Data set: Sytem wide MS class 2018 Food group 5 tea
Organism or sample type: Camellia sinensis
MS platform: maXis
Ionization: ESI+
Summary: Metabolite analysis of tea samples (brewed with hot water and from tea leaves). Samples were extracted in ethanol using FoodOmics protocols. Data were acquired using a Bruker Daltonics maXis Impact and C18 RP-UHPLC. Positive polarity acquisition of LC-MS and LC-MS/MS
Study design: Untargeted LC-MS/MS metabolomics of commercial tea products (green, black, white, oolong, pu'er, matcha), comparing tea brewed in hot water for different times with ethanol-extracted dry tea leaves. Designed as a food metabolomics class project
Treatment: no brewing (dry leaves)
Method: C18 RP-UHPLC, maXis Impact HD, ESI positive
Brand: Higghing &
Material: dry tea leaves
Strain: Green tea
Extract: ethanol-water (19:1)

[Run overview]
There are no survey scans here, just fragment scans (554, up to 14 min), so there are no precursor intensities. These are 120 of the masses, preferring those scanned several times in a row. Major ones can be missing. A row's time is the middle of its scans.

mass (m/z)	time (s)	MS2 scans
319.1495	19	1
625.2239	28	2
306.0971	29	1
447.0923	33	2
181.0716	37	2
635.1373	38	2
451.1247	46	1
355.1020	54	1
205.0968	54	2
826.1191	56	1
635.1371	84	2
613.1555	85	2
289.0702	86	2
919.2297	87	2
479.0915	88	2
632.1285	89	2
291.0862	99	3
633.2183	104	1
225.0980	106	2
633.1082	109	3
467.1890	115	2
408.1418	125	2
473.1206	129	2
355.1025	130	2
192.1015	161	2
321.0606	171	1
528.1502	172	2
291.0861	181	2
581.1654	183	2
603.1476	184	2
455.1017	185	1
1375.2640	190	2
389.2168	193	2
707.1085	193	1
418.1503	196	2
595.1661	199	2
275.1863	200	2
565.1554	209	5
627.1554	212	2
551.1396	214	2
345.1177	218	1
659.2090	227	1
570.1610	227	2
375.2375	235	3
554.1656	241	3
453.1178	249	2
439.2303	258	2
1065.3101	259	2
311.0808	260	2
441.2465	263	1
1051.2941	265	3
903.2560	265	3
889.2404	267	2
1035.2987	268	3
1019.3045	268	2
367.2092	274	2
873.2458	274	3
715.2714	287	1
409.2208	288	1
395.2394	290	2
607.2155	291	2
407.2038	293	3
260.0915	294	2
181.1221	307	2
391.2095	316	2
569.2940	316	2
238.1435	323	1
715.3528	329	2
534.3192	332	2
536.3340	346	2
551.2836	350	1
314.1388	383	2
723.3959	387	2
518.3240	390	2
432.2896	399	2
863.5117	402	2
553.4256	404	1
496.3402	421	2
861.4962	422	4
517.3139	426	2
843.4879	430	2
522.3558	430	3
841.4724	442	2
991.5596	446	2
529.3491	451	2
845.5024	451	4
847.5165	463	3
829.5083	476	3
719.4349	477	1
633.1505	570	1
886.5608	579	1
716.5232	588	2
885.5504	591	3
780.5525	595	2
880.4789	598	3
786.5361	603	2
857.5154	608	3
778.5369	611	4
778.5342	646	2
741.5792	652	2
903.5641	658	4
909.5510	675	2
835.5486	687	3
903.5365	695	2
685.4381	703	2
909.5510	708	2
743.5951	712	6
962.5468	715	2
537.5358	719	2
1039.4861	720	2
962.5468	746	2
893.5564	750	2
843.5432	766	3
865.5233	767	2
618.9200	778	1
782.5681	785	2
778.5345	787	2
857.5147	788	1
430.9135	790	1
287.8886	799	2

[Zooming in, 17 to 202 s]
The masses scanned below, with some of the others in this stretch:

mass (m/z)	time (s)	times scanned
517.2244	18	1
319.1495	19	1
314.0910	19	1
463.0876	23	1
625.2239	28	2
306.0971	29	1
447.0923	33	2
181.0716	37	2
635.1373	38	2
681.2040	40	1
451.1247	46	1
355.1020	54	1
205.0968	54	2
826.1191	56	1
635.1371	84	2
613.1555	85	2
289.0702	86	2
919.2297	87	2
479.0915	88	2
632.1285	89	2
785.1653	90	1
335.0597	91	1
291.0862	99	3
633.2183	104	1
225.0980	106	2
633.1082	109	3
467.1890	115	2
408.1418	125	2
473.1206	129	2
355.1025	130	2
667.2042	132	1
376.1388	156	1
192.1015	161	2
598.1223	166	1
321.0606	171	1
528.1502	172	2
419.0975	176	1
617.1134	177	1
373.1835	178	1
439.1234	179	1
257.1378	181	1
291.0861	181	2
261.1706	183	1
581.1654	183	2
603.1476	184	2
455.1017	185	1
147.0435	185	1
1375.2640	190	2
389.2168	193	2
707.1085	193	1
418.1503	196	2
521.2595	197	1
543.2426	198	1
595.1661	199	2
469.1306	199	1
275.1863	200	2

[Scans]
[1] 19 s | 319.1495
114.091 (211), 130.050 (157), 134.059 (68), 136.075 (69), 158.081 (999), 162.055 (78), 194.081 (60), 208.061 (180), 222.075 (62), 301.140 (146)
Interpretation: Ion formula probably C13H23N2O7+.
Peaks:
- 301.140 C13H21N2O6+ (H2O lost)
- 222.075 C11H12NO4+
- 208.061 C10H10NO4+
- 194.081 C10H12NO3+
- 162.055 C9H8NO2+
- 158.081 C7H12NO3+
- 136.075 C8H10NO+
- 130.050 C5H8NO3+
- 114.091 C6H12NO+

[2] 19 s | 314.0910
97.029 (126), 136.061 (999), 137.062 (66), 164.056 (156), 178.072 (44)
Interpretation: C11H15N5O4S, seen as [M+H]+. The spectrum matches 5'-Deoxy-5'-(methylsulfinyl)adenosine, CS(=O)CC1OC(n2cnc3c(N)ncnc32)C(O)C1O (MSI level 2).
Peaks:
- 178.072 C7H8N5O+
- 164.056 C6H6N5O+
- 136.061 C5H6N5+ protonated adenine

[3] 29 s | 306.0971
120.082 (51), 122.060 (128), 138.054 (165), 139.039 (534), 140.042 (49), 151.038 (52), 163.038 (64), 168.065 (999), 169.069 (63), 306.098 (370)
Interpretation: C15H16NO6+; most likely C15H15NO6 as [M+H]+. No structure assigned.
Peaks:
- 306.098 C15H16NO6+ (precursor)
- 168.065 C8H10NO3+
- 163.038 C9H7O3+
- 151.038 C8H7O3+
- 139.039 C7H7O3+
- 122.060 C7H8NO+
Ranked candidates for C15H15NO6 [M+H]+:
- Nc1c(O)cc(C2Oc3cc(O)cc(O)c3CC2O)cc1O: 15%
- Nc1cc(C2Oc3cc(O)cc(O)c3CC2O)cc(O)c1O (in silico): 4%
- other: 81%

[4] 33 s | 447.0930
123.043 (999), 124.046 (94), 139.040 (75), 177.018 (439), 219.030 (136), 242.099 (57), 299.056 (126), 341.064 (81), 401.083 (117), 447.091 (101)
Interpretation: The ion is C21H19O11+.
Peaks:
- 447.091 C21H19O11+ (precursor)
- 341.064 C18H13O7+
- 299.056 C16H11O6+
- 219.030 C11H7O5+
- 177.018 C9H5O4+
- 123.043 C7H7O2+

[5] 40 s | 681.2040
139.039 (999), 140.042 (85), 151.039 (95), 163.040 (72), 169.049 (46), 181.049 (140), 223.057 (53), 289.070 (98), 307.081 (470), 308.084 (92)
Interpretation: Ion formula probably C31H37O17+.
Peaks:
- 307.081 C15H15O7+
- 289.070 C15H13O6+
- 181.049 C9H9O4+
- 169.049 C8H9O4+
- 151.039 C8H7O3+
- 139.039 C7H7O3+

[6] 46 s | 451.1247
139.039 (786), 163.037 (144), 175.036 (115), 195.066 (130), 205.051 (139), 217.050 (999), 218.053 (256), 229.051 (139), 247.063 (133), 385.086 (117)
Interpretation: The ion is C21H23O11+.
Peaks:
- 217.050 C12H9O4+
- 195.066 C10H11O4+
- 139.039 C7H7O3+

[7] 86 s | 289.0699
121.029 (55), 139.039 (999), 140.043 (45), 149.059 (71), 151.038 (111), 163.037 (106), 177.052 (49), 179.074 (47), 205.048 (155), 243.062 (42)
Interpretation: The ion is C15H13O6+.
Peaks:
- 205.048 C11H9O4+ (C4H4O2 lost)
- 151.038 C8H7O3+
- 149.059 C9H9O2+
- 139.039 C7H7O3+
- 121.029 C7H5O2+

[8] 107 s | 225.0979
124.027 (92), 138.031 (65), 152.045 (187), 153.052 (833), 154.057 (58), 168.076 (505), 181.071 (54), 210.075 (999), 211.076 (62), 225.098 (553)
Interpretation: C9H13N4O3+; most likely C9H12N4O3 as [M+H]+. No structure assigned.
Peaks:
- 225.098 C9H13N4O3+ (precursor)
- 210.075 C8H10N4O3+•
- 181.071 C7H9N4O2+ (C2H4O lost)
- 168.076 C7H10N3O2+ (C2H3NO lost)
- 153.052 C6H7N3O2+•
- 152.045 C6H6N3O2+ (C3H7NO lost)

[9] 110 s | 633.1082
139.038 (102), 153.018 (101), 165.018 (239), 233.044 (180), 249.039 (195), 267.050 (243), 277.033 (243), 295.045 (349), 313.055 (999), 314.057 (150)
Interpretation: C28H25O17+; most likely C28H24O17 as [M+H]+. No structure assigned.
Peaks:
- 313.055 C13H13O9+
- 295.045 C13H11O8+
- 277.033 C13H9O7+
- 267.050 C12H11O7+
- 249.039 C12H9O6+
- 233.044 C12H9O5+
- 165.018 C8H5O4+
- 153.018 C7H5O4+
- 139.038 C7H7O3+
Ranked candidates for C28H24O17 [M+H]+:
- O=C(OC1Cc2c(O)cc3c(c2OC1c1cc(O)c(O)c(O)c1)C1(O)C(=O)OC(C(O)CO)C1(O)O3)c1cc(O)c(O)c(O)c1: 37%
- O=C1OC(C(O)COc2c(O)cc(O)c3c2OC(c2cc(O)c(O)c(O)c2)C(OC(=O)c2cc(O)c(O)c(O)c2)C3)C(O)=C1O: 3%
- other: 60%

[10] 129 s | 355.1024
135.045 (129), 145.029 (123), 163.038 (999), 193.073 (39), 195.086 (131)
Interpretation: [M+H]+ of C16H18O9, probably Chlorogenic Acid, O=C(C=Cc1ccc(O)c(O)c1)OC1CC(O)(C(=O)O)CC(O)C1O. Class: Cinnamic acids and derivatives.
Peaks:
- 163.038 C9H7O3+ caffeoyl acylium
- 145.029 C9H5O2+
Ranked candidates for C16H18O9 [M+H]+:
- Chlorogenic Acid, O=C(C=Cc1ccc(O)c(O)c1)OC1CC(O)(C(=O)O)CC(O)C1O: 71%
- Cryptochlorogenic acid, O=C(C=Cc1ccc(O)c(O)c1)OC1C(O)CC(O)(C(=O)O)CC1O: 4%
- other: 25%

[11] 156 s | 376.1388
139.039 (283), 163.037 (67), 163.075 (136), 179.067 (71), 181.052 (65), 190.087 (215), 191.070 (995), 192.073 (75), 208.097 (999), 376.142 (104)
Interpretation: C19H22NO7+; most likely C19H21NO7 as [M+H]+. No structure assigned. Class: Flavonoids.
Peaks:
- 376.142 C19H22NO7+ (precursor)
- 208.097 C11H14NO3+
- 191.070 C11H11O3+
- 190.087 C11H12NO2+
- 163.075 C10H11O2+
- 139.039 C7H7O3+

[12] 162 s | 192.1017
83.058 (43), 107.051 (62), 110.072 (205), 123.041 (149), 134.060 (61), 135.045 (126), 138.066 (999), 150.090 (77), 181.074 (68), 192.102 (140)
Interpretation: Ion formula probably C11H14NO2+. The call may need more than this one scan. Much of the strong signal is not assigned to this ion.

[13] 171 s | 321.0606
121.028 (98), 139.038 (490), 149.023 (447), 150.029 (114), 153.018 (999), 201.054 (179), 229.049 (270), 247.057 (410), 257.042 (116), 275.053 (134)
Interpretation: Tentatively Dihydromyricetin, O=C1c2c(O)cc(O)cc2OC(c2cc(O)c(O)c(O)c2)C1O (C15H12O8, [M+H]+). Class: Flavonoids.
Peaks:
- 275.053 C14H11O6+ (CH2O2 lost)
- 257.042 C14H9O5+ (CH2O2 + H2O lost)
- 229.049 C13H9O4+ (C2H4O4 lost)
- 201.054 C12H9O3+
- 153.018 C7H5O4+
- 149.023 C8H5O3+
- 139.038 C7H7O3+
- 121.028 C7H5O2+
Ranked candidates for C15H12O8 [M+H]+:
- Dihydromyricetin, O=C1c2c(O)cc(O)cc2OC(c2cc(O)c(O)c(O)c2)C1O: 64%
- O=C1C(O)c2c(O)cc(O)cc2OC1c1ccc(O)c(O)c1O: 15%
- O=C1c2c(O)cc(O)cc2OC(c2cc(O)c(O)cc2O)C1O: 5%
- O=C1c2c(O)cc(O)cc2OC(c2c(O)cc(O)cc2O)C1O: 5%
- other: 11%

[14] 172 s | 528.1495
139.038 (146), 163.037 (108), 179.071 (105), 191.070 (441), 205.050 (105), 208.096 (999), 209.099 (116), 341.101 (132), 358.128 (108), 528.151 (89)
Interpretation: C26H26NO11+; most likely C26H25NO11 as [M+H]+. No structure assigned. Class: Flavonoids.
Peaks:
- 528.151 C26H26NO11+ (precursor)
- 358.128 C19H20NO6+
- 341.101 C19H17O6+
- 208.096 C11H14NO3+
- 205.050 C11H9O4+
- 191.070 C11H11O3+
- 139.038 C7H7O3+
Ranked candidates for C26H25NO11 [M+H]+:
- O=C(OC1Cc2c(O)cc(O)c(C3CCCN3)c2OC1c1cc(O)c(O)c(O)c1)c1cc(O)c(O)c(O)c1 (in silico): 16%
- O=C(OC1Cc2c(cc(O)c(C3CCCN3)c2O)OC1c1cc(O)c(O)c(O)c1)c1cc(O)c(O)c(O)c1 (in silico): 4%
- other: 80%

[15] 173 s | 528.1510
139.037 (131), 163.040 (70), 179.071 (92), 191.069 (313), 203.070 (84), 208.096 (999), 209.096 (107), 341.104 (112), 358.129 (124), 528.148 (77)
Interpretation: C26H26NO11+; most likely C26H25NO11 as [M+H]+. No structure assigned. Class: Flavonoids.
Peaks:
- 528.148 C26H26NO11+ (precursor)
- 358.129 C19H20NO6+
- 341.104 C22H15NO3+•
- 209.096 C15H13O+
- 208.096 C11H14NO3+
- 203.070 C12H11O3+
- 191.069 C11H11O3+
- 179.071 C10H11O3+
Ranked candidates for C26H25NO11 [M+H]+:
- O=C(OC1Cc2c(O)cc(O)c(C3CCCN3)c2OC1c1cc(O)c(O)c(O)c1)c1cc(O)c(O)c(O)c1 (in silico): 16%
- O=C(OC1Cc2c(cc(O)c(C3CCCN3)c2O)OC1c1cc(O)c(O)c(O)c1)c1cc(O)c(O)c(O)c1 (in silico): 4%
- other: 80%

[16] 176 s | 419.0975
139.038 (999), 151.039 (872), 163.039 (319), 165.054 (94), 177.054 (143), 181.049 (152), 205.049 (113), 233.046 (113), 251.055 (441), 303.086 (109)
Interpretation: The ion is C20H19O10+. Class: Flavonoids.
Peaks:
- 303.086 C16H15O6+
- 251.055 C12H11O6+
- 205.049 C11H9O4+
- 181.049 C9H9O4+
- 177.054 C10H9O3+
- 165.054 C9H9O3+
- 163.039 C9H7O3+
- 151.039 C8H7O3+
- 139.038 C7H7O3+

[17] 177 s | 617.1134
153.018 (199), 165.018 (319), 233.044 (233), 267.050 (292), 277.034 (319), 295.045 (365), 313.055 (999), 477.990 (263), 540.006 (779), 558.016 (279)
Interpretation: C28H25O16+; most likely C28H24O16 as [M+H]+. No structure assigned. Class: Flavonoids.
Peaks:
- 313.055 C13H13O9+
- 295.045 C13H11O8+
- 277.034 C13H9O7+
- 267.050 C12H11O7+
- 233.044 C12H9O5+
- 165.018 C8H5O4+
- 153.018 C7H5O4+

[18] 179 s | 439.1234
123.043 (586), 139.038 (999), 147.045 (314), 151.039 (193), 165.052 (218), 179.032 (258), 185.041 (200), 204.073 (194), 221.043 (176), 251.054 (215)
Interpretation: C20H23O11+; most likely C20H22O11 as [M+H]+. No structure assigned. Class: Flavonoids.
Peaks:
- 251.054 C12H11O6+
- 221.043 C11H9O5+
- 151.039 C8H7O3+
- 139.038 C7H7O3+
- 123.043 C7H7O2+
Ranked candidates for C20H22O11 [M+H]+:
- Oc1ccc(C2Oc3cc(OC4OC(O)C(O)C(O)C4O)cc(O)c3CC2O)cc1O (in silico): 11%
- Loquatoside, Oc1cc(O)c2c(c1)OC(c1ccc(O)c(O)c1)C(OC1OCC(O)C(O)C1O)C2O: 6%
- other: 83%

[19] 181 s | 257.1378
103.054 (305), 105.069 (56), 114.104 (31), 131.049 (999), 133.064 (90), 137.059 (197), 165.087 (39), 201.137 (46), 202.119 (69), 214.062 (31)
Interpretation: C13H21O5+; most likely C13H20O5 as [M+H]+. No structure assigned.
Peaks:
- 137.059 C8H9O2+
- 133.064 C9H9O+
- 131.049 C9H7O+
- 105.069 C8H9+
- 103.054 C8H7+
Ranked candidates for C13H20O5 [M+H]+:
- 2-[4-(3-Hydroxypropyl)-2-methoxyphenoxy]-1,3-propanediol, COc1cc(CCCO)ccc1OC(CO)CO: 38%
- COc1cc(CCC(O)CC(O)CO)ccc1O (in silico): 7%
- 6-(3-hydroxy-4-methoxyphenyl)hexane-1,2,4-triol, COc1ccc(CCC(O)CC(O)CO)cc1O: 3%
- other: 52%

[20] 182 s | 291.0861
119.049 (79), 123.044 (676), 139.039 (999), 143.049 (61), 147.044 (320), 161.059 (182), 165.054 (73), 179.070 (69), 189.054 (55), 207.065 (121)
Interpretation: [M+H]+, C15H14O6, Oc1cc(O)c2c(c1)OC(c1ccc(O)c(O)c1)C(O)C2, epicatechin [level 2] Alternative with the same formula: 3`,4,4`,5,7-Pentahydroxyflavan (Oc1cc(O)c2c(c1)OC(c1ccc(O)c(O)c1)CC2O).
Peaks:
- 207.065 C11H11O4+ (C4H4O2 lost)
- 189.054 C11H9O3+
- 179.070 C10H11O3+
- 165.054 C9H9O3+
- 161.059 C10H9O2+
- 147.044 C9H7O2+
- 143.049 C10H7O+
- 139.039 C7H7O3+
- 123.044 C7H7O2+
- 119.049 C8H7O+

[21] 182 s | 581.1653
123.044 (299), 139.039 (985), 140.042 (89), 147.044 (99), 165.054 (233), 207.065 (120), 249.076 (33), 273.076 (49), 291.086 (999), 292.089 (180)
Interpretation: Appears at about the same time as scan 20, and together they fit one molecule, C15H14O6, as [M+H]+ there and [2M+H]+ here. That would make the ion C30H29O12+.
Peaks:
- 291.086 C15H15O6+
- 273.076 C15H13O5+
- 207.065 C11H11O4+
- 165.054 C9H9O3+
- 147.044 C9H7O2+
- 139.039 C7H7O3+
- 123.044 C7H7O2+

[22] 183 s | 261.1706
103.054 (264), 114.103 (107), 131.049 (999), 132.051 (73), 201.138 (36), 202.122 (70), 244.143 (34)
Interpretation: C14H21N4O+; most likely C14H20N4O as [M+H]+. No structure assigned. Class: Cinnamic acids and derivatives.
Peaks:
- 202.122 C13H16NO+ (CH5N3 lost)
- 131.049 C9H7O+
- 114.103 C5H12N3+
- 103.054 C8H7+
Ranked candidates for C14H20N4O [M+H]+:
- N-[4-(diaminomethylideneamino)butyl]-3-phenylprop-2-enamide, N=C(N)NCCCCNC(=O)C=Cc1ccccc1 (in silico): 23%
- other: 77%

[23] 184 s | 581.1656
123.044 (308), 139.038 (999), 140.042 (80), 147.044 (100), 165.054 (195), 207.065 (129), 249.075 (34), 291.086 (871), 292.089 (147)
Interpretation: Appears at about the same time as scan 20, and the two masses fit one molecule, C15H14O6, as [M+H]+ there and [2M+H]+ here. That would make the ion C30H29O12+.
Peaks:
- 291.086 C15H15O6+
- 207.065 C11H11O4+
- 165.054 C9H9O3+
- 147.044 C9H7O2+
- 139.038 C7H7O3+
- 123.044 C7H7O2+

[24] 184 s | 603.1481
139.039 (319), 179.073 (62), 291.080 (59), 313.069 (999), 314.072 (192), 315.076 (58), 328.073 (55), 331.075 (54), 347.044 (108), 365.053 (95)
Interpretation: Appears at about the same time as scan 20, and together they fit one molecule, C15H14O6, as [M+H]+ there and [2M+Na]+ here. The ion is then C30H28NaO12+.
Peaks:
- 139.039 C7H7O3+

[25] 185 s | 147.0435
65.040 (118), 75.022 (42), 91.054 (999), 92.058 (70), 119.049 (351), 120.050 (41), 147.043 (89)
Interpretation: The ion is C9H7O2+.
Peaks:
- 147.043 C9H7O2+ (precursor)
- 119.049 C8H7O+ (CO lost)
- 91.054 C7H7+ (C2O2 lost)

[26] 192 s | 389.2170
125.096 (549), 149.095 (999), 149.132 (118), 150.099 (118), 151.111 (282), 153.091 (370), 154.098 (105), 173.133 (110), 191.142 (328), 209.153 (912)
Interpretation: C19H33O8+; most likely C19H32O8 as [M+H]+. No structure assigned. Class: Fatty Acyls.
Peaks:
- 209.153 C13H21O2+
- 191.142 C13H19O+
- 173.133 C13H17+
- 153.091 C9H13O2+
- 151.111 C10H15O+
- 149.132 C11H17+
- 149.095 C10H13O+
- 125.096 C8H13O+

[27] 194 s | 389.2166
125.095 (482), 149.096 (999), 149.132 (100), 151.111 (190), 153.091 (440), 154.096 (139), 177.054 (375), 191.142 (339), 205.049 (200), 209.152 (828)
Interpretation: C19H33O8+; most likely C19H32O8 as [M+H]+. No structure assigned. Class: Fatty Acyls.
Peaks:
- 209.152 C13H21O2+
- 205.049 C11H9O4+
- 191.142 C13H19O+
- 177.054 C10H9O3+
- 153.091 C9H13O2+
- 151.111 C10H15O+
- 149.132 C11H17+
- 149.096 C10H13O+
- 125.095 C8H13O+

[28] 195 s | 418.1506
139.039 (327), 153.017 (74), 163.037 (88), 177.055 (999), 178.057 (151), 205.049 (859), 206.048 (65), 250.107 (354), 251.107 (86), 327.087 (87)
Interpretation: Level 3: C21H23NO8 | [M+H]+ | N-ethyl-2-pyrrolidinone substituted flavan-3-ols (three hydroxy groups on B-ring) or isomer | Oc1cc(O)c(C2CCC(=O)N2CC)c2c1CC(O)C(c1cc(O)c(O)c(O)c1)O2.
Peaks:
- 251.107 C17H15O2+
- 250.107 C13H16NO4+
- 205.049 C11H9O4+
- 177.055 C10H9O3+
- 139.039 C7H7O3+

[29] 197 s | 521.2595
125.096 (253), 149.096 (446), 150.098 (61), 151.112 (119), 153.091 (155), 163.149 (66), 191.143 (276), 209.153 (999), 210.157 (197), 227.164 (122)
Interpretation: The ion is C24H41O12+.
Peaks:
- 227.164 C13H23O3+
- 209.153 C13H21O2+
- 191.143 C13H19O+
- 163.149 C12H19+
- 153.091 C9H13O2+
- 151.112 C10H15O+
- 149.096 C10H13O+
- 125.096 C8H13O+

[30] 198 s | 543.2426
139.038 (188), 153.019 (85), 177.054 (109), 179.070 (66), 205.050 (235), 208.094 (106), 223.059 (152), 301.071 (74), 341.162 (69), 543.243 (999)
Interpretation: C24H40NaO12+; most likely C24H40O12 as [M+Na]+. No structure assigned. This ion alone may not settle the call.
Peaks:
- 543.243 C24H40NaO12+ (precursor)
- 223.059 C11H11O5+
- 205.050 C11H9O4+
- 179.070 C10H11O3+
- 177.054 C10H9O3+
- 139.038 C7H7O3+

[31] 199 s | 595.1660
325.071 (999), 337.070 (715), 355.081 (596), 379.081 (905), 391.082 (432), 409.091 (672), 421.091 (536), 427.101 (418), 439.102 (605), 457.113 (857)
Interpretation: Vicenin 2, C27H30O15, [M+H]+, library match (level 2). SMILES O=c1cc(-c2ccc(O)cc2)oc2c(C3OC(CO)C(O)C(O)C3O)c(O)c(C3OC(CO)C(O)C(O)C3O)c(O)c12 The spectrum does not separate it from 5,7-dihydroxy-3-(4-hydroxyphenyl)-6,8-bis[3,4,5-trihydroxy-6-(hydroxymethyl)oxan-2-yl]chromen-4-one (O=c1c(-c2ccc(O)cc2)coc2c(C3OC(CO)C(O)C(O)C3O)c(O)c(C3OC(CO)C(O)C(O)C3O)c(O)c12).
Peaks:
- 457.113 C23H21O10+
- 427.101 C22H19O9+
- 355.081 C19H15O7+
- 337.070 C19H13O6+
- 325.071 C18H13O6+

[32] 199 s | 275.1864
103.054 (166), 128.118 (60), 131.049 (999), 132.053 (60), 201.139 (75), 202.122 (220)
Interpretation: C15H23N4O+; most likely C15H22N4O as [M+H]+. No structure assigned.
Peaks:
- 202.122 C13H16NO+ (C2H7N3 lost)
- 201.139 C13H17N2+ (C2H6N2O lost)
- 131.049 C9H7O+
- 128.118 C6H14N3+
- 103.054 C8H7+
Ranked candidates for C15H22N4O [M+H]+:
- CNC(=N)NCCCCNC(=O)C=Cc1ccccc1 (in silico): 22%
- other: 78%

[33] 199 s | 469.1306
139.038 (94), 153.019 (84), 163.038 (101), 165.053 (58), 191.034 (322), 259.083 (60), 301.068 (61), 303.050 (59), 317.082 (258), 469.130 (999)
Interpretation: C19H26NaO12+; most likely C19H26O12 as [M+Na]+. No structure assigned.
Peaks:
- 469.130 C19H26NaO12+ (precursor)
- 317.082 C11H18NaO9+
- 191.034 C10H7O4+
- 163.038 C9H7O3+
- 139.038 C7H7O3+

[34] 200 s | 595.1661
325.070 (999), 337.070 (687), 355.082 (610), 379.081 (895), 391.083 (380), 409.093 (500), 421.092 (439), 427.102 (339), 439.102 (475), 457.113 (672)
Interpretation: Neutral formula C27H30O15 ([M+H]+); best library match Vicenin 2, SMILES O=c1cc(-c2ccc(O)cc2)oc2c(C3OC(CO)C(O)C(O)C3O)c(O)c(C3OC(CO)C(O)C(O)C3O)c(O)c12. The spectrum does not separate it from 5,7-dihydroxy-3-(4-hydroxyphenyl)-6,8-bis[3,4,5-trihydroxy-6-(hydroxymethyl)oxan-2-yl]chromen-4-one (O=c1c(-c2ccc(O)cc2)coc2c(C3OC(CO)C(O)C(O)C3O)c(O)c(C3OC(CO)C(O)C(O)C3O)c(O)c12).
Peaks:
- 457.113 C23H21O10+
- 427.102 C22H19O9+
- 355.082 C19H15O7+
- 337.070 C19H13O6+
- 325.070 C18H13O6+

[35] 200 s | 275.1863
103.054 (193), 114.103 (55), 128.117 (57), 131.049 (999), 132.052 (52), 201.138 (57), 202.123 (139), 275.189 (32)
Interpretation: C15H23N4O+; most likely C15H22N4O as [M+H]+. No structure assigned.
Peaks:
- 275.189 C15H23N4O+ (precursor)
- 202.123 C13H16NO+ (C2H7N3 lost)
- 201.138 C13H17N2+ (C2H6N2O lost)
- 131.049 C9H7O+
- 114.103 C5H12N3+
- 103.054 C8H7+
Ranked candidates for C15H22N4O [M+H]+:
- CNC(=N)NCCCCNC(=O)C=Cc1ccccc1 (in silico): 22%
- other: 78%

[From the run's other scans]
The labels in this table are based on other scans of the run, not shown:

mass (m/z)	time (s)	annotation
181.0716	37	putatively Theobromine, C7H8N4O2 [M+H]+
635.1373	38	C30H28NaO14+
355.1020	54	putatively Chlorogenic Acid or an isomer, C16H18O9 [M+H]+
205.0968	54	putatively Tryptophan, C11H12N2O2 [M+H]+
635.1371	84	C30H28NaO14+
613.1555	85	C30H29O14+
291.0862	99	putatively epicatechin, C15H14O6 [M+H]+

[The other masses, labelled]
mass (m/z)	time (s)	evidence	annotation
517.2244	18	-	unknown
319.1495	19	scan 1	tentatively C13H23N2O7+
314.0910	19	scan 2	putatively 5'-Deoxy-5'-(methylsulfinyl)adenosine, C11H15N5O4S [M+H]+
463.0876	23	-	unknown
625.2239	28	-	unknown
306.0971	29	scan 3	probably C15H15NO6 [M+H]+
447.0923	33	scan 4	C21H19O11+
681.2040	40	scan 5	tentatively C31H37O17+
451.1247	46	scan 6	C21H23O11+
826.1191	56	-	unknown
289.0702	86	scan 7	C15H13O6+
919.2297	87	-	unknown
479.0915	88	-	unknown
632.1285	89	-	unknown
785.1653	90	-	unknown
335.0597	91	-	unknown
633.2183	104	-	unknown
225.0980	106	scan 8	probably C9H12N4O3 [M+H]+
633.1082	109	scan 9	probably C28H24O17 [M+H]+
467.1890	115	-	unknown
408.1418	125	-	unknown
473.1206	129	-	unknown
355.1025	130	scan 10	likely Chlorogenic Acid, C16H18O9 [M+H]+
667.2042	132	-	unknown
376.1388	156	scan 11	probably C19H21NO7 [M+H]+
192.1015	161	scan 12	tentatively C11H14NO2+ (the spectrum may be mixed)
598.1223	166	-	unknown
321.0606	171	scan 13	tentatively Dihydromyricetin, C15H12O8 [M+H]+
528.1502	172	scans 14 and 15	probably C26H25NO11 [M+H]+
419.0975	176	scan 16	C20H19O10+
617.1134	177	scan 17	probably C28H24O16 [M+H]+
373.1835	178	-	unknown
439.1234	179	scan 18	probably C20H22O11 [M+H]+
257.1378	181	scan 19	probably C13H20O5 [M+H]+
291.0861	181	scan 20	putatively epicatechin or an isomer, C15H14O6 [M+H]+
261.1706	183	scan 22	probably C14H20N4O [M+H]+
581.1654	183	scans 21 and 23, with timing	probably [2M+H]+ of the molecule that gives 291.0861 (putatively epicatechin or an isomer)
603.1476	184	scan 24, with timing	probably [2M+Na]+ of the molecule that gives 291.0861 (putatively epicatechin or an isomer)
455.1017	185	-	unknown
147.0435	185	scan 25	C9H7O2+
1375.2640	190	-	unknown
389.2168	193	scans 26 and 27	probably C19H32O8 [M+H]+
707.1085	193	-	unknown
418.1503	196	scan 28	tentatively N-ethyl-2-pyrrolidinone substituted flavan-3-ols (three hydroxy groups on B-ring) or an isomer, C21H23NO8 [M+H]+
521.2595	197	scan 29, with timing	probably [M+H]+ of the molecule that gives 543.2426 (C24H40O12)
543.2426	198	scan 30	probably C24H40O12 [M+Na]+
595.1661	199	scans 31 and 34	putatively Vicenin 2 or an isomer, C27H30O15 [M+H]+
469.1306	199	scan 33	probably C19H26O12 [M+Na]+
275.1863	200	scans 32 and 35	probably C15H22N4O [M+H]+

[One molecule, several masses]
- At 181 s, 3 masses probably come from one molecule, putatively epicatechin or an isomer (C15H14O6): 291.0861 [M+H]+, 581.1654 [2M+H]+ and 603.1476 [2M+Na]+.
- At 198 s, 2 masses probably come from one molecule, C24H40O12: 543.2426 [M+Na]+ and 521.2595 [M+H]+.